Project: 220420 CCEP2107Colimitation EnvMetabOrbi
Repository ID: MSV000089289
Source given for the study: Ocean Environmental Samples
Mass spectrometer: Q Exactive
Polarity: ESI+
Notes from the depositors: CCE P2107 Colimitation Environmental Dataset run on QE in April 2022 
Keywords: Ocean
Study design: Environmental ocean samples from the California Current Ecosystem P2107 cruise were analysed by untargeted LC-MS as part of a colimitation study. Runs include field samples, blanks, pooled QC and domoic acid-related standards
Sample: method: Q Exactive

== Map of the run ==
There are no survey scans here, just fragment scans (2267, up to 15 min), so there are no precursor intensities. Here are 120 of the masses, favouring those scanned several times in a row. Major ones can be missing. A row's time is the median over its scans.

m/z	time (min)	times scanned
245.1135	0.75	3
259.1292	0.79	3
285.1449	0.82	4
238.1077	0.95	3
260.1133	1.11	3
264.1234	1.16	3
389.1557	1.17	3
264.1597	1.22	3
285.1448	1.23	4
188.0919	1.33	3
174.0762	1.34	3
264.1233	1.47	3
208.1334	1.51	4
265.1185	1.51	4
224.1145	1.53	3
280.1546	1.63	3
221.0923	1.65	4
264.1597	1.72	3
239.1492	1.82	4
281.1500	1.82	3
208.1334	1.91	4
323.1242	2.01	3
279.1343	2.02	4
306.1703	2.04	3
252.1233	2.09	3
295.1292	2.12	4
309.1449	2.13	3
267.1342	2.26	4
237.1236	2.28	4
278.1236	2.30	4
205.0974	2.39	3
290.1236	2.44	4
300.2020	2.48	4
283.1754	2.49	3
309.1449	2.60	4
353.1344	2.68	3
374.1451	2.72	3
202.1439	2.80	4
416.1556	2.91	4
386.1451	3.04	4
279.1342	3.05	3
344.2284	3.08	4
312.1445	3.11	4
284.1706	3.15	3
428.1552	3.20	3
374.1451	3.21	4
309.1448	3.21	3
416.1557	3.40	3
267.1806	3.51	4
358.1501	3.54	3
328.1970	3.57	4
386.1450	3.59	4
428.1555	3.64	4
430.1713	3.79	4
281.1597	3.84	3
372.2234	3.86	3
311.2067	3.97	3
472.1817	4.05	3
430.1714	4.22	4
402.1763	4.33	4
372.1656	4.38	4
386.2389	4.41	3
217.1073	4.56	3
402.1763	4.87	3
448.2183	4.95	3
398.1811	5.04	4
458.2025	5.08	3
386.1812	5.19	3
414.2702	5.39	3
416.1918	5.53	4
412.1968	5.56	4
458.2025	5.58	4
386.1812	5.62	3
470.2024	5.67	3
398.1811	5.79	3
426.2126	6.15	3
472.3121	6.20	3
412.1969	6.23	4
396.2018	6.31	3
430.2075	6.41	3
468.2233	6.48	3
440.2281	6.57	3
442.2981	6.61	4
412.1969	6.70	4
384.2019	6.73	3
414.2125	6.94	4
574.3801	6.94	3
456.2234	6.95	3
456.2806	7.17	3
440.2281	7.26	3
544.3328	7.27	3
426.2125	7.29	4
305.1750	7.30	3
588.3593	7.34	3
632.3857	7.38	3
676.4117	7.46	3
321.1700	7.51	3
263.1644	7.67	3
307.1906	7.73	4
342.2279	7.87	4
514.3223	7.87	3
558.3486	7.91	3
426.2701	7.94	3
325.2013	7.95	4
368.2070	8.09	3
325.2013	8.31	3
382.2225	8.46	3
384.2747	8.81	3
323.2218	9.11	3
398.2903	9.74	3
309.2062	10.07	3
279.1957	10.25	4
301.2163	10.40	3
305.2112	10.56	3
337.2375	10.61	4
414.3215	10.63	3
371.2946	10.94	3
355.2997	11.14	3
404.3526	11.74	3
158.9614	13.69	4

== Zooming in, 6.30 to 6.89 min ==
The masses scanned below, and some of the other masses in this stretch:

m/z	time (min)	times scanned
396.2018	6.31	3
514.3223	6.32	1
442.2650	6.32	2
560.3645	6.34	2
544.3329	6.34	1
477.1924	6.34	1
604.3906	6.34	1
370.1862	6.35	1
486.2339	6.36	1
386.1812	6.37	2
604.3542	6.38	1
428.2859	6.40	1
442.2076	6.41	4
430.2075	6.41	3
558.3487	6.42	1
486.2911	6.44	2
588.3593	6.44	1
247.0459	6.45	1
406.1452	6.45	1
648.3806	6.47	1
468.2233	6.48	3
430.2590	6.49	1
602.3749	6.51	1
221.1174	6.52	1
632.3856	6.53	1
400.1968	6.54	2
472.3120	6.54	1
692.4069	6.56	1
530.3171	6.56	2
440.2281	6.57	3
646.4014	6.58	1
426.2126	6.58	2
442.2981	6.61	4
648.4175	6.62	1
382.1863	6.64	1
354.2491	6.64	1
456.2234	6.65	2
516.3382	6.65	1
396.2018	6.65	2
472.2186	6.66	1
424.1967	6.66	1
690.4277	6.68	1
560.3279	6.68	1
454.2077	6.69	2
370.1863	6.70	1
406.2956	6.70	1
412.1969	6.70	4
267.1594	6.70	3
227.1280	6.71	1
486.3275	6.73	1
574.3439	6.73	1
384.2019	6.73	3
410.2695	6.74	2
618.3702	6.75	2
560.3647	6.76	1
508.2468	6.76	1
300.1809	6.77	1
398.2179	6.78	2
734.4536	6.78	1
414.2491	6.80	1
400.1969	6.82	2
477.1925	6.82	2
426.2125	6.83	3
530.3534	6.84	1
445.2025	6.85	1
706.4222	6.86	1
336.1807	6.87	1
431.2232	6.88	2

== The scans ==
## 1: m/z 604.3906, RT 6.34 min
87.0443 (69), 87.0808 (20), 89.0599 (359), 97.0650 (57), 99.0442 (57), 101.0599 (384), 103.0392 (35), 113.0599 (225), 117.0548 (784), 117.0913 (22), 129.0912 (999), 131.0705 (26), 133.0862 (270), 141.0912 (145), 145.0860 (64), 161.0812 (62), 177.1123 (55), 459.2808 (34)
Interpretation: C27H58NO13+; most likely C27H54O13 as [M+NH4]+. No structure assigned.
Fragment ions:
- 87.0443 = C4H7O2+
- 89.0599 = C4H9O2+
- 97.0650 = C6H9O+
- 99.0442 = C5H7O2+
- 101.0599 = C5H9O2+
- 113.0599 = C6H9O2+
- 117.0548 = C5H9O3+
- 129.0912 = C7H13O2+
- 133.0862 = C6H13O3+
- 141.0912 = C8H13O2+
- 145.0860 = C7H13O3+
- 161.0812 = C7H13O4+
- 177.1123 = C8H17O4+

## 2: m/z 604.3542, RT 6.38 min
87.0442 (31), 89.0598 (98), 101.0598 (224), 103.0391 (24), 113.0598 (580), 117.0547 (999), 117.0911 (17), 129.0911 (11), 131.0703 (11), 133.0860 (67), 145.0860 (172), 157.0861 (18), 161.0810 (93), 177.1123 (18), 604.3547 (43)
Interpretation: C26H54NO14+; most likely C26H50O14 as [M+NH4]+. No structure assigned.
Candidates for C26H50O14 [M+NH4]+, with the chance of each:
- COC(=O)CCOCCOCCOCCOCCOCCOCCOCCOCCOCCOCCC(=O)OC: 0.12
- CCOC(=O)CCOCCOCCOCCOCCOCCOCCOCCOCCOCCOCC(=O)OC: 0.09
- COC(=O)COCCOCCOCCOCCOCCOCCOCCOCCOCCOCCOCC1CO1 (in silico): 0.03
- other: 0.76
Fragment ions:
- 89.0598 = C4H9O2+
- 101.0598 = C5H9O2+
- 113.0598 = C6H9O2+
- 117.0547 = C5H9O3+
- 133.0860 = C6H13O3+
- 145.0860 = C7H13O3+
- 161.0810 = C7H13O4+
- 604.3547 = C26H54NO14+ precursor

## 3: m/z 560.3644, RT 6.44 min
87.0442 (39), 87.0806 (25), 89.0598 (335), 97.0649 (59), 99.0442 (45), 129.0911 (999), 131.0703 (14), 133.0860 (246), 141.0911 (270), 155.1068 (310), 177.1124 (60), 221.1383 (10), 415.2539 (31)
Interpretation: C25H54NO12+; most likely C25H50O12 as [M+NH4]+. No structure assigned.
Fragment ions:
- 89.0598 = C4H9O2+
- 97.0649 = C6H9O+
- 99.0442 = C5H7O2+
- 129.0911 = C7H13O2+
- 133.0860 = C6H13O3+
- 141.0911 = C8H13O2+
- 155.1068 = C9H15O2+
- 177.1124 = C8H17O4+

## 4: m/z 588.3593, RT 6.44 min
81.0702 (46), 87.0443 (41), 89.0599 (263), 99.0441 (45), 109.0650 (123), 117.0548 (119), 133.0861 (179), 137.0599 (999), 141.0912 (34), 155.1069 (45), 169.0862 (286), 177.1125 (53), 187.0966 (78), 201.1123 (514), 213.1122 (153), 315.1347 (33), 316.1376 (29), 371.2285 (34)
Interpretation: C26H54NO13+; most likely C26H50O13 as [M+NH4]+. No structure assigned. This scan alone may not settle the call.
Candidates for C26H50O13 [M+NH4]+, with the chance of each:
- C=CCOCCOCCOCCOCCOCCOCCOCCOCCOCCOCCOCC(=O)OC: 0.13
- other: 0.87
Fragment ions:
- 81.0702 = C6H9+
- 87.0443 = C4H7O2+
- 89.0599 = C4H9O2+
- 99.0441 = C5H7O2+
- 109.0650 = C7H9O+
- 117.0548 = C5H9O3+
- 133.0861 = C6H13O3+
- 137.0599 = C8H9O2+
- 155.1069 = C9H15O2+
- 169.0862 = C9H13O3+
- 177.1125 = C8H17O4+
- 187.0966 = C9H15O4+
- 201.1123 = C10H17O4+
- 213.1122 = C11H17O4+

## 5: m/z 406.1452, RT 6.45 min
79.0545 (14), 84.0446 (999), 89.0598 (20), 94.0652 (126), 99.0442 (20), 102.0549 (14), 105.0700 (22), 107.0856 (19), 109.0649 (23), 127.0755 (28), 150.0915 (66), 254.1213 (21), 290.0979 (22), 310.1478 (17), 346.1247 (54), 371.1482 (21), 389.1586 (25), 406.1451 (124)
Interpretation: By mass alone: 150.0915 C9H12NO+, 94.0652 C6H8N+, 84.0446 C4H6NO+. Possible markers: 84.0446 (glutamate or glutamine fragment). Formula candidates: C24H21FNO4+, score 0.29.

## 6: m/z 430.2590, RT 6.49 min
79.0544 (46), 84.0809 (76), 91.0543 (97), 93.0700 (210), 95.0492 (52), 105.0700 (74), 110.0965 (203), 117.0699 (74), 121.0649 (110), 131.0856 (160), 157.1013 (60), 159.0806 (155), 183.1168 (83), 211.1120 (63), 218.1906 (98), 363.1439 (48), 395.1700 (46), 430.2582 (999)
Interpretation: The ion is C25H36NO5+.
Fragment ions:
- 79.0544 = C6H7+
- 84.0809 = C5H10N+
- 91.0543 = C7H7+
- 93.0700 = C7H9+
- 95.0492 = C6H7O+
- 105.0700 = C8H9+
- 110.0965 = C7H12N+
- 117.0699 = C9H9+
- 121.0649 = C8H9O+
- 131.0856 = C10H11+
- 157.1013 = C12H13+
- 159.0806 = C11H11O+
- 183.1168 = C14H15+
- 211.1120 = C15H15O+
- 218.1906 = C15H24N+
- 430.2582 = C25H36NO5+ precursor

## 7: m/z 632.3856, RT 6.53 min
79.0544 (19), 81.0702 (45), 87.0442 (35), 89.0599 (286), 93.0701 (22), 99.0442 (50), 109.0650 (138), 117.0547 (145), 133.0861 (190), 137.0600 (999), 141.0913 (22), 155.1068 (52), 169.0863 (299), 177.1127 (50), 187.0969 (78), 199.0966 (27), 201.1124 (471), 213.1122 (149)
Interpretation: C28H58NO14+; most likely C28H54O14 as [M+NH4]+. No structure assigned. This scan alone may not settle the call.
Fragment ions:
- 81.0702 = C6H9+
- 89.0599 = C4H9O2+
- 99.0442 = C5H7O2+
- 109.0650 = C7H9O+
- 117.0547 = C5H9O3+
- 133.0861 = C6H13O3+
- 137.0600 = C8H9O2+
- 155.1068 = C9H15O2+
- 169.0863 = C9H13O3+
- 177.1127 = C8H17O4+
- 187.0969 = C9H15O4+
- 201.1124 = C10H17O4+
- 213.1122 = C11H17O4+

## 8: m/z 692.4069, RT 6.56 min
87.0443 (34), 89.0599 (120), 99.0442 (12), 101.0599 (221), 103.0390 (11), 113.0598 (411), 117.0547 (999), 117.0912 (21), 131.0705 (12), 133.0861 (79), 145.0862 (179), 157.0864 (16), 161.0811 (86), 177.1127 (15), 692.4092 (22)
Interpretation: Level 4: C30H58O16 | [M+NH4]+.
Fragment ions:
- 89.0599 = C4H9O2+
- 101.0599 = C5H9O2+
- 113.0598 = C6H9O2+
- 117.0547 = C5H9O3+
- 133.0861 = C6H13O3+
- 145.0862 = C7H13O3+
- 161.0811 = C7H13O4+
- 692.4092 = C30H62NO16+ precursor

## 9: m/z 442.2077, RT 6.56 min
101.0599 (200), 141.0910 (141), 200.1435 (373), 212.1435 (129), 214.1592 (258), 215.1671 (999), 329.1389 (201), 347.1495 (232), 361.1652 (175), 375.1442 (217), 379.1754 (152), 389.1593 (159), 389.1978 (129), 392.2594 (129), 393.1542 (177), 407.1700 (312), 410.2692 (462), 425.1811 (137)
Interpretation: The ion is C21H32NO9+.
Fragment ions:
- 101.0599 = C5H9O2+
- 141.0910 = C8H13O2+
- 200.1435 = C14H18N+
- 212.1435 = C15H18N+
- 214.1592 = C15H20N+
- 215.1671 = C15H21N+•
- 329.1389 = C19H21O5+
- 347.1495 = C19H23O6+
- 361.1652 = C20H25O6+
- 375.1442 = C20H23O7+
- 379.1754 = C20H27O7+ (CH5NO2 lost)
- 389.1593 = C21H25O7+ (2 H2O + NH3 lost)
- 393.1542 = C20H25O8+
- 407.1700 = C21H27O8+ (H2O + NH3 lost)
- 425.1811 = C21H29O9+ (NH3 lost)

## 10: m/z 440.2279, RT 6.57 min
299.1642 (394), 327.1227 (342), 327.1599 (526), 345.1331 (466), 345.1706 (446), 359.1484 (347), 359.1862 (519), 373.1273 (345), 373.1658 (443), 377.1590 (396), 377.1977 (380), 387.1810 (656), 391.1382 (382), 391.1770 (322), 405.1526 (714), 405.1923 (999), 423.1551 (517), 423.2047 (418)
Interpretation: C22H34NO8+; most likely C22H30O8 as [M+NH4]+. No structure assigned.
Fragment ions:
- 299.1642 = C19H23O3+
- 327.1227 = C19H19O5+
- 327.1599 = C20H23O4+
- 345.1331 = C19H21O6+
- 345.1706 = C20H25O5+
- 359.1484 = C20H23O6+
- 359.1862 = C21H27O5+
- 373.1658 = C21H25O6+
- 377.1590 = C20H25O7+
- 387.1810 = C22H27O6+ (2 H2O + NH3 lost)
- 405.1923 = C22H29O7+ (H2O + NH3 lost)

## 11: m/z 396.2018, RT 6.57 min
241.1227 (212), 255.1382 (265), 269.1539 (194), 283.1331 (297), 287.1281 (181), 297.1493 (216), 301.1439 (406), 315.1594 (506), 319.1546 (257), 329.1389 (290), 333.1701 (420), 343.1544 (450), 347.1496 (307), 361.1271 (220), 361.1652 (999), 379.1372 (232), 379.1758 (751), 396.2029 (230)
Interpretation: C20H30NO7+; most likely C20H26O7 as [M+NH4]+. No structure assigned.
Fragment ions:
- 255.1382 = C17H19O2+
- 269.1539 = C18H21O2+
- 283.1331 = C18H19O3+
- 287.1281 = C17H19O4+
- 297.1493 = C19H21O3+
- 301.1439 = C18H21O4+
- 315.1594 = C19H23O4+
- 319.1546 = C18H23O5+ (C2H7NO2 lost)
- 329.1389 = C19H21O5+
- 333.1701 = C19H25O5+ (CH5NO2 lost)
- 343.1544 = C20H23O5+ (2 H2O + NH3 lost)
- 347.1496 = C19H23O6+
- 361.1652 = C20H25O6+ (H2O + NH3 lost)
- 379.1758 = C20H27O7+ (NH3 lost)
- 396.2029 = C20H30NO7+ precursor

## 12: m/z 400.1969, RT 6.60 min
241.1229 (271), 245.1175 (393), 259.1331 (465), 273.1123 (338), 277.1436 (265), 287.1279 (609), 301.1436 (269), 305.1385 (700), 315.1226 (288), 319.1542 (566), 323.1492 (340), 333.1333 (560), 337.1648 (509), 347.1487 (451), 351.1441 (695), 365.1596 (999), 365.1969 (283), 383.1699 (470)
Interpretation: C19H30NO8+; most likely C19H26O8 as [M+NH4]+. No structure assigned.
Fragment ions:
- 241.1229 = C16H17O2+
- 259.1331 = C16H19O3+
- 273.1123 = C16H17O4+
- 277.1436 = C16H21O4+ (C3H9NO4 lost)
- 287.1279 = C17H19O4+
- 301.1436 = C18H21O4+
- 305.1385 = C17H21O5+
- 315.1226 = C18H19O5+
- 319.1542 = C18H23O5+
- 323.1492 = C17H23O6+ (C2H7NO2 lost)
- 333.1333 = C18H21O6+
- 337.1648 = C18H25O6+ (CH5NO2 lost)
- 347.1487 = C19H23O6+ (2 H2O + NH3 lost)
- 351.1441 = C18H23O7+
- 365.1596 = C19H25O7+ (H2O + NH3 lost)
- 383.1699 = C19H27O8+ (NH3 lost)

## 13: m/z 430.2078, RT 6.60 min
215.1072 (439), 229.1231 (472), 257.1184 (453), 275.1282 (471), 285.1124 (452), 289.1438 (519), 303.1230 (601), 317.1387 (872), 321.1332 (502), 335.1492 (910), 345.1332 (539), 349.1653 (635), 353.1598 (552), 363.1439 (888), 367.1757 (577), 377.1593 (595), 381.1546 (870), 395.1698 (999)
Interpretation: C20H32NO9+; most likely C20H28O9 as [M+NH4]+. No structure assigned.
Fragment ions:
- 215.1072 = C14H15O2+
- 229.1231 = C15H17O2+
- 285.1124 = C17H17O4+
- 289.1438 = C17H21O4+
- 303.1230 = C17H19O5+
- 317.1387 = C18H21O5+
- 321.1332 = C17H21O6+
- 335.1492 = C18H23O6+
- 345.1332 = C19H21O6+
- 349.1653 = C19H25O6+
- 353.1598 = C18H25O7+ (C2H7NO2 lost)
- 363.1439 = C19H23O7+
- 367.1757 = C19H27O7+ (CH5NO2 lost)
- 377.1593 = C20H25O7+ (2 H2O + NH3 lost)
- 381.1546 = C19H25O8+
- 395.1698 = C20H27O8+ (H2O + NH3 lost)

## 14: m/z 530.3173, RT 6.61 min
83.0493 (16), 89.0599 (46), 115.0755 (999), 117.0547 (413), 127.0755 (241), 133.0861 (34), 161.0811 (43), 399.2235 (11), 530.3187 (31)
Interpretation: C23H48NO12+; most likely C23H44O12 as [M+NH4]+. No structure assigned.
Candidates, with the chance of each:
- C=COCCOCCOCCOCCOCCOCCOCCOCCOCCOCC(=O)OC as [M+NH4]+: 0.39
- COC(=O)COCCOCCOCCOCCOCCOCCOCCOCCOCCOCCN as [M+H]+: 0.03
- COC(=O)COCCOCCOCCOCCOCCOCCOCCOCC(=O)OC(C)(C)C as [M+NH4]+: 0.03
- other: 0.55
Fragment ions:
- 89.0599 = C4H9O2+
- 115.0755 = C6H11O2+
- 117.0547 = C5H9O3+
- 127.0755 = C7H11O2+
- 161.0811 = C7H13O4+
- 530.3187 = C23H48NO12+ precursor

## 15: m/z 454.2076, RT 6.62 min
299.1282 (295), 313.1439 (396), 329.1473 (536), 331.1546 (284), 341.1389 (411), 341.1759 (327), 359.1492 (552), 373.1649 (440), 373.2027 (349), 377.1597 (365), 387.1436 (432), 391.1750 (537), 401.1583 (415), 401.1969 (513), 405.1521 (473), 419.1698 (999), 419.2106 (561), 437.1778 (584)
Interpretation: The ion is C22H32NO9+.
Fragment ions:
- 313.1439 = C19H21O4+
- 329.1473 = C15H23NO7+•
- 331.1546 = C19H23O5+ (C3H9NO4 lost)
- 341.1389 = C20H21O5+
- 341.1759 = C21H25O4+
- 359.1492 = C20H23O6+
- 373.1649 = C21H25O6+
- 377.1597 = C20H25O7+ (C2H7NO2 lost)
- 387.1436 = C21H23O7+
- 391.1750 = C21H27O7+ (CH5NO2 lost)
- 419.1698 = C22H27O8+ (H2O + NH3 lost)

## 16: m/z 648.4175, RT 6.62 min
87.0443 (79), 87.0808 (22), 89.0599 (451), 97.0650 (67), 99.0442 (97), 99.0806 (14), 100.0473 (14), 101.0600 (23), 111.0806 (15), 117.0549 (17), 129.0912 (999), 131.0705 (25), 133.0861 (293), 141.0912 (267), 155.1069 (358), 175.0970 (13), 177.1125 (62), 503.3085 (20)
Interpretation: C29H62NO14+; most likely C29H58O14 as [M+NH4]+. No structure assigned.
Candidates for C29H58O14 [M+NH4]+, with the chance of each:
- CCC(C)C(=O)OCCOCCOCCOCCOCCOCCOCCOCCOCCOCCOCCOCCO: 0.18
- CC(C)CC(=O)OCCOCCOCCOCCOCCOCCOCCOCCOCCOCCOCCOCCO (in silico): 0.06
- CCCCC(=O)OCCOCCOCCOCCOCCOCCOCCOCCOCCOCCOCCOCCO (in silico): 0.05
- other: 0.71
Fragment ions:
- 87.0443 = C4H7O2+
- 89.0599 = C4H9O2+
- 97.0650 = C6H9O+
- 99.0442 = C5H7O2+
- 129.0912 = C7H13O2+
- 133.0861 = C6H13O3+
- 141.0912 = C8H13O2+
- 155.1069 = C9H15O2+
- 177.1125 = C8H17O4+

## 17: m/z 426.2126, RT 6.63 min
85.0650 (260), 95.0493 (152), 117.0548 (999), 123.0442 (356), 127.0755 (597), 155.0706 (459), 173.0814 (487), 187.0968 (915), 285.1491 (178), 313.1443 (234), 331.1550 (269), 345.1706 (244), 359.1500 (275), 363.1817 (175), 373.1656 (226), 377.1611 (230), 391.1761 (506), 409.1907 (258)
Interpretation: C21H32NO8+; most likely C21H28O8 as [M+NH4]+. No structure assigned.
Fragment ions:
- 85.0650 = C5H9O+
- 95.0493 = C6H7O+
- 117.0548 = C5H9O3+
- 123.0442 = C7H7O2+
- 127.0755 = C7H11O2+
- 155.0706 = C8H11O3+
- 173.0814 = C8H13O4+
- 187.0968 = C9H15O4+
- 285.1491 = C18H21O3+
- 313.1443 = C19H21O4+
- 331.1550 = C19H23O5+
- 345.1706 = C20H25O5+
- 359.1500 = C20H23O6+
- 363.1817 = C20H27O6+ (CH5NO2 lost)
- 373.1656 = C21H25O6+ (2 H2O + NH3 lost)
- 391.1761 = C21H27O7+ (H2O + NH3 lost)

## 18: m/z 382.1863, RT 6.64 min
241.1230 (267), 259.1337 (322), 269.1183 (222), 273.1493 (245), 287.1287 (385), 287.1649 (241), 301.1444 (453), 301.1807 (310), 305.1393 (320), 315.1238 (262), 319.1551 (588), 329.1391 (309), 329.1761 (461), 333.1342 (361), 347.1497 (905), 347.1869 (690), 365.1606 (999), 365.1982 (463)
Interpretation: C19H28NO7+; most likely C19H24O7 as [M+NH4]+. No structure assigned.
Fragment ions:
- 241.1230 = C16H17O2+
- 259.1337 = C16H19O3+ (C3H9NO4 lost)
- 269.1183 = C17H17O3+
- 273.1493 = C17H21O3+ (C2H7NO4 lost)
- 287.1287 = C17H19O4+
- 287.1649 = C18H23O3+ (CH5NO4 lost)
- 301.1444 = C18H21O4+
- 305.1393 = C17H21O5+ (C2H7NO2 lost)
- 315.1238 = C18H19O5+
- 319.1551 = C18H23O5+ (CH5NO2 lost)
- 329.1391 = C19H21O5+ (2 H2O + NH3 lost)
- 333.1342 = C18H21O6+
- 347.1497 = C19H23O6+ (H2O + NH3 lost)
- 365.1606 = C19H25O7+ (NH3 lost)

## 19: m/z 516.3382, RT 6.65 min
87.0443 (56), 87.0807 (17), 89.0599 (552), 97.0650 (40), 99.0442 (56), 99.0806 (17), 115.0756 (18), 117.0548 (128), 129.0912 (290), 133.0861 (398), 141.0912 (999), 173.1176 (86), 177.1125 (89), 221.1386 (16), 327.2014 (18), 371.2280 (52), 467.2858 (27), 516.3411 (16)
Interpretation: C23H50NO11+; most likely C23H46O11 as [M+NH4]+. No structure assigned.
Candidates for C23H46O11 [M+NH4]+, with the chance of each:
- C=CCOCCOCCOCCOCCOCCOCCOCCOCCOCCOCCO: 0.18
- other: 0.82
Fragment ions:
- 87.0443 = C4H7O2+
- 89.0599 = C4H9O2+
- 97.0650 = C6H9O+
- 99.0442 = C5H7O2+
- 117.0548 = C5H9O3+
- 129.0912 = C7H13O2+
- 133.0861 = C6H13O3+
- 141.0912 = C8H13O2+
- 173.1176 = C9H17O3+
- 177.1125 = C8H17O4+
- 371.2280 = C16H35O9+ (C7H15NO2 lost)
- 516.3411 = C23H50NO11+ precursor

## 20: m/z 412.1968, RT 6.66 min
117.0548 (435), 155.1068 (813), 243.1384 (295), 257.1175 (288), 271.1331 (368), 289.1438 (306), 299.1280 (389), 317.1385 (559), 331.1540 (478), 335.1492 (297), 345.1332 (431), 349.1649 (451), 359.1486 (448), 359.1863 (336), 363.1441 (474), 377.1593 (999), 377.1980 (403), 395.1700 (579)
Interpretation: C20H30NO8+; most likely C20H26O8 as [M+NH4]+. No structure assigned.
Fragment ions:
- 117.0548 = C5H9O3+
- 155.1068 = C9H15O2+
- 243.1384 = C16H19O2+ (C4H11NO6 lost)
- 271.1331 = C17H19O3+
- 289.1438 = C17H21O4+ (C3H9NO4 lost)
- 299.1280 = C18H19O4+
- 317.1385 = C18H21O5+
- 331.1540 = C19H23O5+
- 335.1492 = C18H23O6+ (C2H7NO2 lost)
- 345.1332 = C19H21O6+
- 349.1649 = C19H25O6+ (CH5NO2 lost)
- 359.1486 = C20H23O6+ (2 H2O + NH3 lost)
- 363.1441 = C19H23O7+
- 377.1593 = C20H25O7+ (H2O + NH3 lost)
- 395.1700 = C20H27O8+ (NH3 lost)

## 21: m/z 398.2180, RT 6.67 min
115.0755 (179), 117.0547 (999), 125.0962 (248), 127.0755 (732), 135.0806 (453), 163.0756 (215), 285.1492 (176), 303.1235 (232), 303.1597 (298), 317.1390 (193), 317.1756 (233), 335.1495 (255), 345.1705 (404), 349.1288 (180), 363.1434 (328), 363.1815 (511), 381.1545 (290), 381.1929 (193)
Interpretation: C20H32NO7+; most likely C20H28O7 as [M+NH4]+. No structure assigned.
Fragment ions:
- 115.0755 = C6H11O2+
- 117.0547 = C5H9O3+
- 125.0962 = C8H13O+
- 127.0755 = C7H11O2+
- 135.0806 = C9H11O+
- 163.0756 = C10H11O2+
- 285.1492 = C18H21O3+
- 303.1235 = C17H19O5+
- 303.1597 = C18H23O4+
- 317.1390 = C18H21O5+
- 317.1756 = C19H25O4+
- 335.1495 = C18H23O6+
- 345.1705 = C20H25O5+ (2 H2O + NH3 lost)
- 363.1815 = C20H27O6+ (H2O + NH3 lost)

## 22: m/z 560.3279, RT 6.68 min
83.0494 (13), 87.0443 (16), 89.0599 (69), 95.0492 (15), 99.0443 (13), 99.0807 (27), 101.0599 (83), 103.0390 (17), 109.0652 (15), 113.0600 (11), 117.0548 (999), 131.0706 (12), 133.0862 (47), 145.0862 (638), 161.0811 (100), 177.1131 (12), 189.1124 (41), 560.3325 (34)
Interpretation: C24H50NO13+; most likely C24H46O13 as [M+NH4]+. No structure assigned. Class: Carboxylic acids and derivatives.
Candidates for C24H46O13 [M+NH4]+, with the chance of each:
- CCOC(=O)CCOCCOCCOCCOCCOCCOCCOCCOCCOCC(=O)OC: 0.37
- COC(=O)CCOCCOCCOCCOCCOCCOCCOCCOCCOCCC(=O)OC: 0.13
- CCOC(=O)CCOCCOCCOCCOCCOCCOCCOCCOCCOCCC(=O)O: 0.08
- other: 0.42
Fragment ions:
- 89.0599 = C4H9O2+
- 101.0599 = C5H9O2+
- 117.0548 = C5H9O3+
- 133.0862 = C6H13O3+
- 145.0862 = C7H13O3+
- 161.0811 = C7H13O4+
- 189.1124 = C9H17O4+
- 560.3325 = C24H50NO13+ precursor

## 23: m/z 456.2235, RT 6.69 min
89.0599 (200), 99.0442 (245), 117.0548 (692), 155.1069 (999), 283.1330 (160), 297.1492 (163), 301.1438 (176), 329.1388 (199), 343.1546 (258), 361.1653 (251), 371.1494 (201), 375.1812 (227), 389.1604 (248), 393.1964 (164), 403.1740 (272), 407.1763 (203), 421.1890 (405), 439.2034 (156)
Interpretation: C22H34NO9+; most likely C22H30O9 as [M+NH4]+. No structure assigned.
Fragment ions:
- 89.0599 = C4H9O2+
- 99.0442 = C5H7O2+
- 117.0548 = C5H9O3+
- 155.1069 = C9H15O2+
- 297.1492 = C19H21O3+
- 329.1388 = C19H21O5+
- 343.1546 = C20H23O5+
- 361.1653 = C20H25O6+
- 371.1494 = C21H23O6+
- 375.1812 = C21H27O6+
- 389.1604 = C21H25O7+

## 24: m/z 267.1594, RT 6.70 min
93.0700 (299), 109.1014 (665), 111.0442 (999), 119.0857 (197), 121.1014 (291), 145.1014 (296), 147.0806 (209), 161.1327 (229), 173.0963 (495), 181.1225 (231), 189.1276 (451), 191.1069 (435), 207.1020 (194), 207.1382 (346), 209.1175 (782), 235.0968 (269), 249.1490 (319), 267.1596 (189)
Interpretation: The ion is C15H23O4+.
Fragment ions:
- 93.0700 = C7H9+ (C8H14O4 lost)
- 109.1014 = C8H13+ (C7H10O4 lost)
- 111.0442 = C6H7O2+ (C9H16O2 lost)
- 119.0857 = C9H11+ (C6H12O4 lost)
- 121.1014 = C9H13+ (C6H10O4 lost)
- 145.1014 = C11H13+ (C4H10O4 lost)
- 147.0806 = C10H11O+ (C5H12O3 lost)
- 161.1327 = C12H17+ (C3H6O4 lost)
- 173.0963 = C12H13O+
- 181.1225 = C11H17O2+ (C4H6O2 lost)
- 189.1276 = C13H17O+ (C2H6O3 lost)
- 191.1069 = C12H15O2+ (C3H8O2 lost)
- 207.1020 = C12H15O3+ (C3H8O lost)
- 207.1382 = C13H19O2+ (C2H4O2 lost)
- 209.1175 = C12H17O3+ (C3H6O lost)
- 249.1490 = C15H21O3+ (H2O lost)
- 267.1596 = C15H23O4+ precursor

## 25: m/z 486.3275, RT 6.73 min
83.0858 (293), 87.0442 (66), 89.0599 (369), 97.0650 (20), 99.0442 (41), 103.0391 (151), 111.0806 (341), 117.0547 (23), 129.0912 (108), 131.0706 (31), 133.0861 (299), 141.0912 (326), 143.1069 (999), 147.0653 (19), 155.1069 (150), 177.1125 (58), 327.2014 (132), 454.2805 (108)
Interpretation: C22H48NO10+; most likely C22H44O10 as [M+NH4]+. No structure assigned.
Fragment ions:
- 83.0858 = C6H11+
- 87.0442 = C4H7O2+
- 89.0599 = C4H9O2+
- 99.0442 = C5H7O2+
- 103.0391 = C4H7O3+
- 111.0806 = C7H11O+
- 129.0912 = C7H13O2+
- 133.0861 = C6H13O3+
- 141.0912 = C8H13O2+
- 143.1069 = C8H15O2+
- 155.1069 = C9H15O2+
- 177.1125 = C8H17O4+
- 327.2014 = C14H31O8+ (C8H17NO2 lost)

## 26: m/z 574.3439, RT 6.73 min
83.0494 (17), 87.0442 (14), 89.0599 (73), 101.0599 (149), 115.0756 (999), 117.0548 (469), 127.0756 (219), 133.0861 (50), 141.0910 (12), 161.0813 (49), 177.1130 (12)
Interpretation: C25H52NO13+; most likely C25H48O13 as [M+NH4]+. No structure assigned.
Candidates for C25H48O13 [M+NH4]+, with the chance of each:
- CCCC(=O)OCCOCCOCCOCCOCCOCCOCCOCCOCCOCC(=O)OC: 0.06
- CCCC(=O)OCCOCCOCCOCCOCCOCCOCCOCCOCCOCCC(=O)O: 0.05
- other: 0.89
Fragment ions:
- 89.0599 = C4H9O2+
- 101.0599 = C5H9O2+
- 115.0756 = C6H11O2+
- 117.0548 = C5H9O3+
- 127.0756 = C7H11O2+
- 133.0861 = C6H13O3+
- 161.0813 = C7H13O4+

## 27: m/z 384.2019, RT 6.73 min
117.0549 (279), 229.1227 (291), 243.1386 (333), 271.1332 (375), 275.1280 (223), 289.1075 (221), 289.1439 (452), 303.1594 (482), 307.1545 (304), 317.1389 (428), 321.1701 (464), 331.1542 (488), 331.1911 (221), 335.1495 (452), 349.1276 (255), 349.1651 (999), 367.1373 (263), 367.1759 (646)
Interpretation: C19H30NO7+; most likely C19H26O7 as [M+NH4]+. No structure assigned.
Fragment ions:
- 117.0549 = C5H9O3+
- 243.1386 = C16H19O2+
- 271.1332 = C17H19O3+
- 275.1280 = C16H19O4+
- 289.1075 = C16H17O5+
- 289.1439 = C17H21O4+
- 303.1594 = C18H23O4+
- 307.1545 = C17H23O5+ (C2H7NO2 lost)
- 317.1389 = C18H21O5+
- 321.1701 = C18H25O5+ (CH5NO2 lost)
- 331.1542 = C19H23O5+ (2 H2O + NH3 lost)
- 335.1495 = C18H23O6+
- 349.1651 = C19H25O6+ (H2O + NH3 lost)
- 367.1759 = C19H27O7+ (NH3 lost)

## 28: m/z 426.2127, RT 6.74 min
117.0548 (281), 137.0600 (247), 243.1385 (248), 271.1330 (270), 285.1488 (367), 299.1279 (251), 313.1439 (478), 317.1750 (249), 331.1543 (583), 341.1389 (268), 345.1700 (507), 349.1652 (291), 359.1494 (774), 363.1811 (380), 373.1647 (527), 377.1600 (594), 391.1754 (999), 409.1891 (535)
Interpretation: C21H32NO8+; most likely C21H28O8 as [M+NH4]+. No structure assigned.
Fragment ions:
- 117.0548 = C5H9O3+
- 137.0600 = C8H9O2+
- 243.1385 = C16H19O2+ (C5H13NO6 lost)
- 285.1488 = C18H21O3+
- 299.1279 = C18H19O4+
- 313.1439 = C19H21O4+
- 317.1750 = C19H25O4+ (C2H7NO4 lost)
- 331.1543 = C19H23O5+
- 341.1389 = C20H21O5+
- 345.1700 = C20H25O5+
- 349.1652 = C19H25O6+ (C2H7NO2 lost)
- 359.1494 = C20H23O6+
- 363.1811 = C20H27O6+ (CH5NO2 lost)
- 373.1647 = C21H25O6+ (2 H2O + NH3 lost)
- 377.1600 = C20H25O7+
- 391.1754 = C21H27O7+ (H2O + NH3 lost)

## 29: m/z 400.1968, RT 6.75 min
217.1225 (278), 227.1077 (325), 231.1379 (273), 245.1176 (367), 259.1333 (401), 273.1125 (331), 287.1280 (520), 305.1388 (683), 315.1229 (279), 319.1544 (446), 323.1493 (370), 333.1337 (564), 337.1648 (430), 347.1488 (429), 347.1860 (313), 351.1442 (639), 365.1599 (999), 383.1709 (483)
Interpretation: C19H30NO8+; most likely C19H26O8 as [M+NH4]+. No structure assigned.
Fragment ions:
- 217.1225 = C14H17O2+ (C5H13NO6 lost)
- 231.1379 = C15H19O2+ (C4H11NO6 lost)
- 259.1333 = C16H19O3+
- 273.1125 = C16H17O4+
- 287.1280 = C17H19O4+
- 305.1388 = C17H21O5+
- 315.1229 = C18H19O5+
- 319.1544 = C18H23O5+
- 323.1493 = C17H23O6+ (C2H7NO2 lost)
- 333.1337 = C18H21O6+
- 337.1648 = C18H25O6+ (CH5NO2 lost)
- 347.1488 = C19H23O6+ (2 H2O + NH3 lost)
- 351.1442 = C18H23O7+
- 365.1599 = C19H25O7+ (H2O + NH3 lost)
- 383.1709 = C19H27O8+ (NH3 lost)

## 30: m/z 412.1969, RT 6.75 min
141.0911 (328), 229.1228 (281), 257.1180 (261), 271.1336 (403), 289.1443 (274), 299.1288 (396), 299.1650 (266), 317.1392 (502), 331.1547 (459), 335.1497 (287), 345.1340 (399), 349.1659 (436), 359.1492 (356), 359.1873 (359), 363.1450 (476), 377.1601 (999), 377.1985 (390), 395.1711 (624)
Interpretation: C20H30NO8+; most likely C20H26O8 as [M+NH4]+. No structure assigned.
Fragment ions:
- 141.0911 = C8H13O2+
- 229.1228 = C15H17O2+ (C5H13NO6 lost)
- 271.1336 = C17H19O3+
- 289.1443 = C17H21O4+ (C3H9NO4 lost)
- 299.1288 = C18H19O4+
- 299.1650 = C19H23O3+
- 317.1392 = C18H21O5+
- 331.1547 = C19H23O5+
- 335.1497 = C18H23O6+ (C2H7NO2 lost)
- 345.1340 = C19H21O6+
- 349.1659 = C19H25O6+ (CH5NO2 lost)
- 359.1492 = C20H23O6+ (2 H2O + NH3 lost)
- 363.1450 = C19H23O7+
- 377.1601 = C20H25O7+ (H2O + NH3 lost)
- 395.1711 = C20H27O8+ (NH3 lost)

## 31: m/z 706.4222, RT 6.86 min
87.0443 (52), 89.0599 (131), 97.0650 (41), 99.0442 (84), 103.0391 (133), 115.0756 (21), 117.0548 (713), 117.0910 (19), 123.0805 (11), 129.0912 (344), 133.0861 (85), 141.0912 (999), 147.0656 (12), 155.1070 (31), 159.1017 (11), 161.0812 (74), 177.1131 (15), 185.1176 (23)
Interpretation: C31H64NO16+; most likely C31H60O16 as [M+NH4]+. No structure assigned. This scan alone may not settle the call.
Fragment ions:
- 87.0443 = C4H7O2+
- 89.0599 = C4H9O2+
- 97.0650 = C6H9O+
- 99.0442 = C5H7O2+
- 103.0391 = C4H7O3+
- 117.0548 = C5H9O3+
- 129.0912 = C7H13O2+
- 133.0861 = C6H13O3+
- 141.0912 = C8H13O2+
- 161.0812 = C7H13O4+

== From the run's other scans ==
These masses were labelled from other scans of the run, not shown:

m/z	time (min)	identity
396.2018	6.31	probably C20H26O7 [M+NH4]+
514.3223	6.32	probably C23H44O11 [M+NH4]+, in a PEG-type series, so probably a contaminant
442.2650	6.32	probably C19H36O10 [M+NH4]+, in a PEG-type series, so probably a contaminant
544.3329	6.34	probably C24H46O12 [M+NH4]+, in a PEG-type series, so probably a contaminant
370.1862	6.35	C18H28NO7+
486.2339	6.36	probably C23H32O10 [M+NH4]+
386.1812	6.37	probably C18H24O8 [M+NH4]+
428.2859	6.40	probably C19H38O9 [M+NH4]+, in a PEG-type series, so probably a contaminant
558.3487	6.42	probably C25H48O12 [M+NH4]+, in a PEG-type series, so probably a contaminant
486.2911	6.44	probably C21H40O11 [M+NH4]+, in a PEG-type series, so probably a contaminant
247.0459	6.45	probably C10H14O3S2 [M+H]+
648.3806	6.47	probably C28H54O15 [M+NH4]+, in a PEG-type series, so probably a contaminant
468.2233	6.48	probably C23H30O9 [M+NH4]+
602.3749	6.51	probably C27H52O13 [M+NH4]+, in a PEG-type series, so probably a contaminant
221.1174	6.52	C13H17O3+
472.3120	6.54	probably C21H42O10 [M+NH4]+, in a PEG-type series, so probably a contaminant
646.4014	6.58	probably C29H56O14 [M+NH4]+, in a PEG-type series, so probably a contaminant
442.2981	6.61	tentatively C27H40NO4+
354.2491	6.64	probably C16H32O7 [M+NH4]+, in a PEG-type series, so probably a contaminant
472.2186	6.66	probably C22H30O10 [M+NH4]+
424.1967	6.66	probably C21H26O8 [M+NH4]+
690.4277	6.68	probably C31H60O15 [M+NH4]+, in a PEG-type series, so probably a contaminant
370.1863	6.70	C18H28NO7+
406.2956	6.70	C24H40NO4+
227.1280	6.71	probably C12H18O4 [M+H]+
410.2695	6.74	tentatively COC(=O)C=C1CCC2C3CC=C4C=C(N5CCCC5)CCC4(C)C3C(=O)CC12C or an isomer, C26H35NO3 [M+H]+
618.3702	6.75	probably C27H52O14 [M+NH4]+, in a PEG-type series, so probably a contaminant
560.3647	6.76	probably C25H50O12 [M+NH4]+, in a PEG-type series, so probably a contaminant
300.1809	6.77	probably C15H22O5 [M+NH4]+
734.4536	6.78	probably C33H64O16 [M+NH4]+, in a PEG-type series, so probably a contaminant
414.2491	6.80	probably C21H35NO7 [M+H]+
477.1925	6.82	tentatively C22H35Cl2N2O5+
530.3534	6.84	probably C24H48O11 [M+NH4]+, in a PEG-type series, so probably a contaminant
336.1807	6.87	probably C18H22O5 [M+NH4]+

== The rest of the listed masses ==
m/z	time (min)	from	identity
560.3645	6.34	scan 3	probably C25H50O12 [M+NH4]+, in a PEG-type series, so probably a contaminant
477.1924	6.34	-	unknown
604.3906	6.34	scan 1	probably C27H54O13 [M+NH4]+, in a PEG-type series, so probably a contaminant
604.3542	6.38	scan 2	probably C26H50O14 [M+NH4]+, in a PEG-type series, so probably a contaminant
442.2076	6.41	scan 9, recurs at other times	C21H32NO9+ (perhaps background, or a peak's tail)
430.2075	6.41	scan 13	probably C20H28O9 [M+NH4]+
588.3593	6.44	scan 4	probably C26H50O13 [M+NH4]+, in a PEG-type series, so probably a contaminant
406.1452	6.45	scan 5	unknown
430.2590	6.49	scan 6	C25H36NO5+
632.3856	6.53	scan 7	probably C28H54O14 [M+NH4]+, in a PEG-type series, so probably a contaminant
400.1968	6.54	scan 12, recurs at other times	probably C19H26O8 [M+NH4]+ (perhaps background, or a peak's tail)
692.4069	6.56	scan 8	probably C30H58O16 [M+NH4]+, in a PEG-type series, so probably a contaminant
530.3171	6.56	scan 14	probably C23H44O12 [M+NH4]+, in a PEG-type series, so probably a contaminant
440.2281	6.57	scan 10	probably C22H30O8 [M+NH4]+
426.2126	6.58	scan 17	probably C21H28O8 [M+NH4]+
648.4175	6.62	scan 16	probably C29H58O14 [M+NH4]+, in a PEG-type series, so probably a contaminant
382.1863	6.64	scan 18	probably C19H24O7 [M+NH4]+
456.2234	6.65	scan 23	probably C22H30O9 [M+NH4]+
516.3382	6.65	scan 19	probably C23H46O11 [M+NH4]+, in a PEG-type series, so probably a contaminant
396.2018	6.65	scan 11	probably C20H26O7 [M+NH4]+
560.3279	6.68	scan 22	probably C24H46O13 [M+NH4]+, in a PEG-type series, so probably a contaminant
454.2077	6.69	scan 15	C22H32NO9+
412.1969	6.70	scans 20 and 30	probably C20H26O8 [M+NH4]+
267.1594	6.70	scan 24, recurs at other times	C15H23O4+ (perhaps background, or a peak's tail)
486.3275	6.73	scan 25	probably C22H44O10 [M+NH4]+, in a PEG-type series, so probably a contaminant
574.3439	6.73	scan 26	probably C25H48O13 [M+NH4]+, in a PEG-type series, so probably a contaminant
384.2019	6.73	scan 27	probably C19H26O7 [M+NH4]+
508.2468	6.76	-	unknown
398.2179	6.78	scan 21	probably C20H28O7 [M+NH4]+
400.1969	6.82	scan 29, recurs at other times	probably C19H26O8 [M+NH4]+ (perhaps background, or a peak's tail)
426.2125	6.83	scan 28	probably C21H28O8 [M+NH4]+
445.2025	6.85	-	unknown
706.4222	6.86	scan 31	probably C31H60O16 [M+NH4]+, in a PEG-type series, so probably a contaminant
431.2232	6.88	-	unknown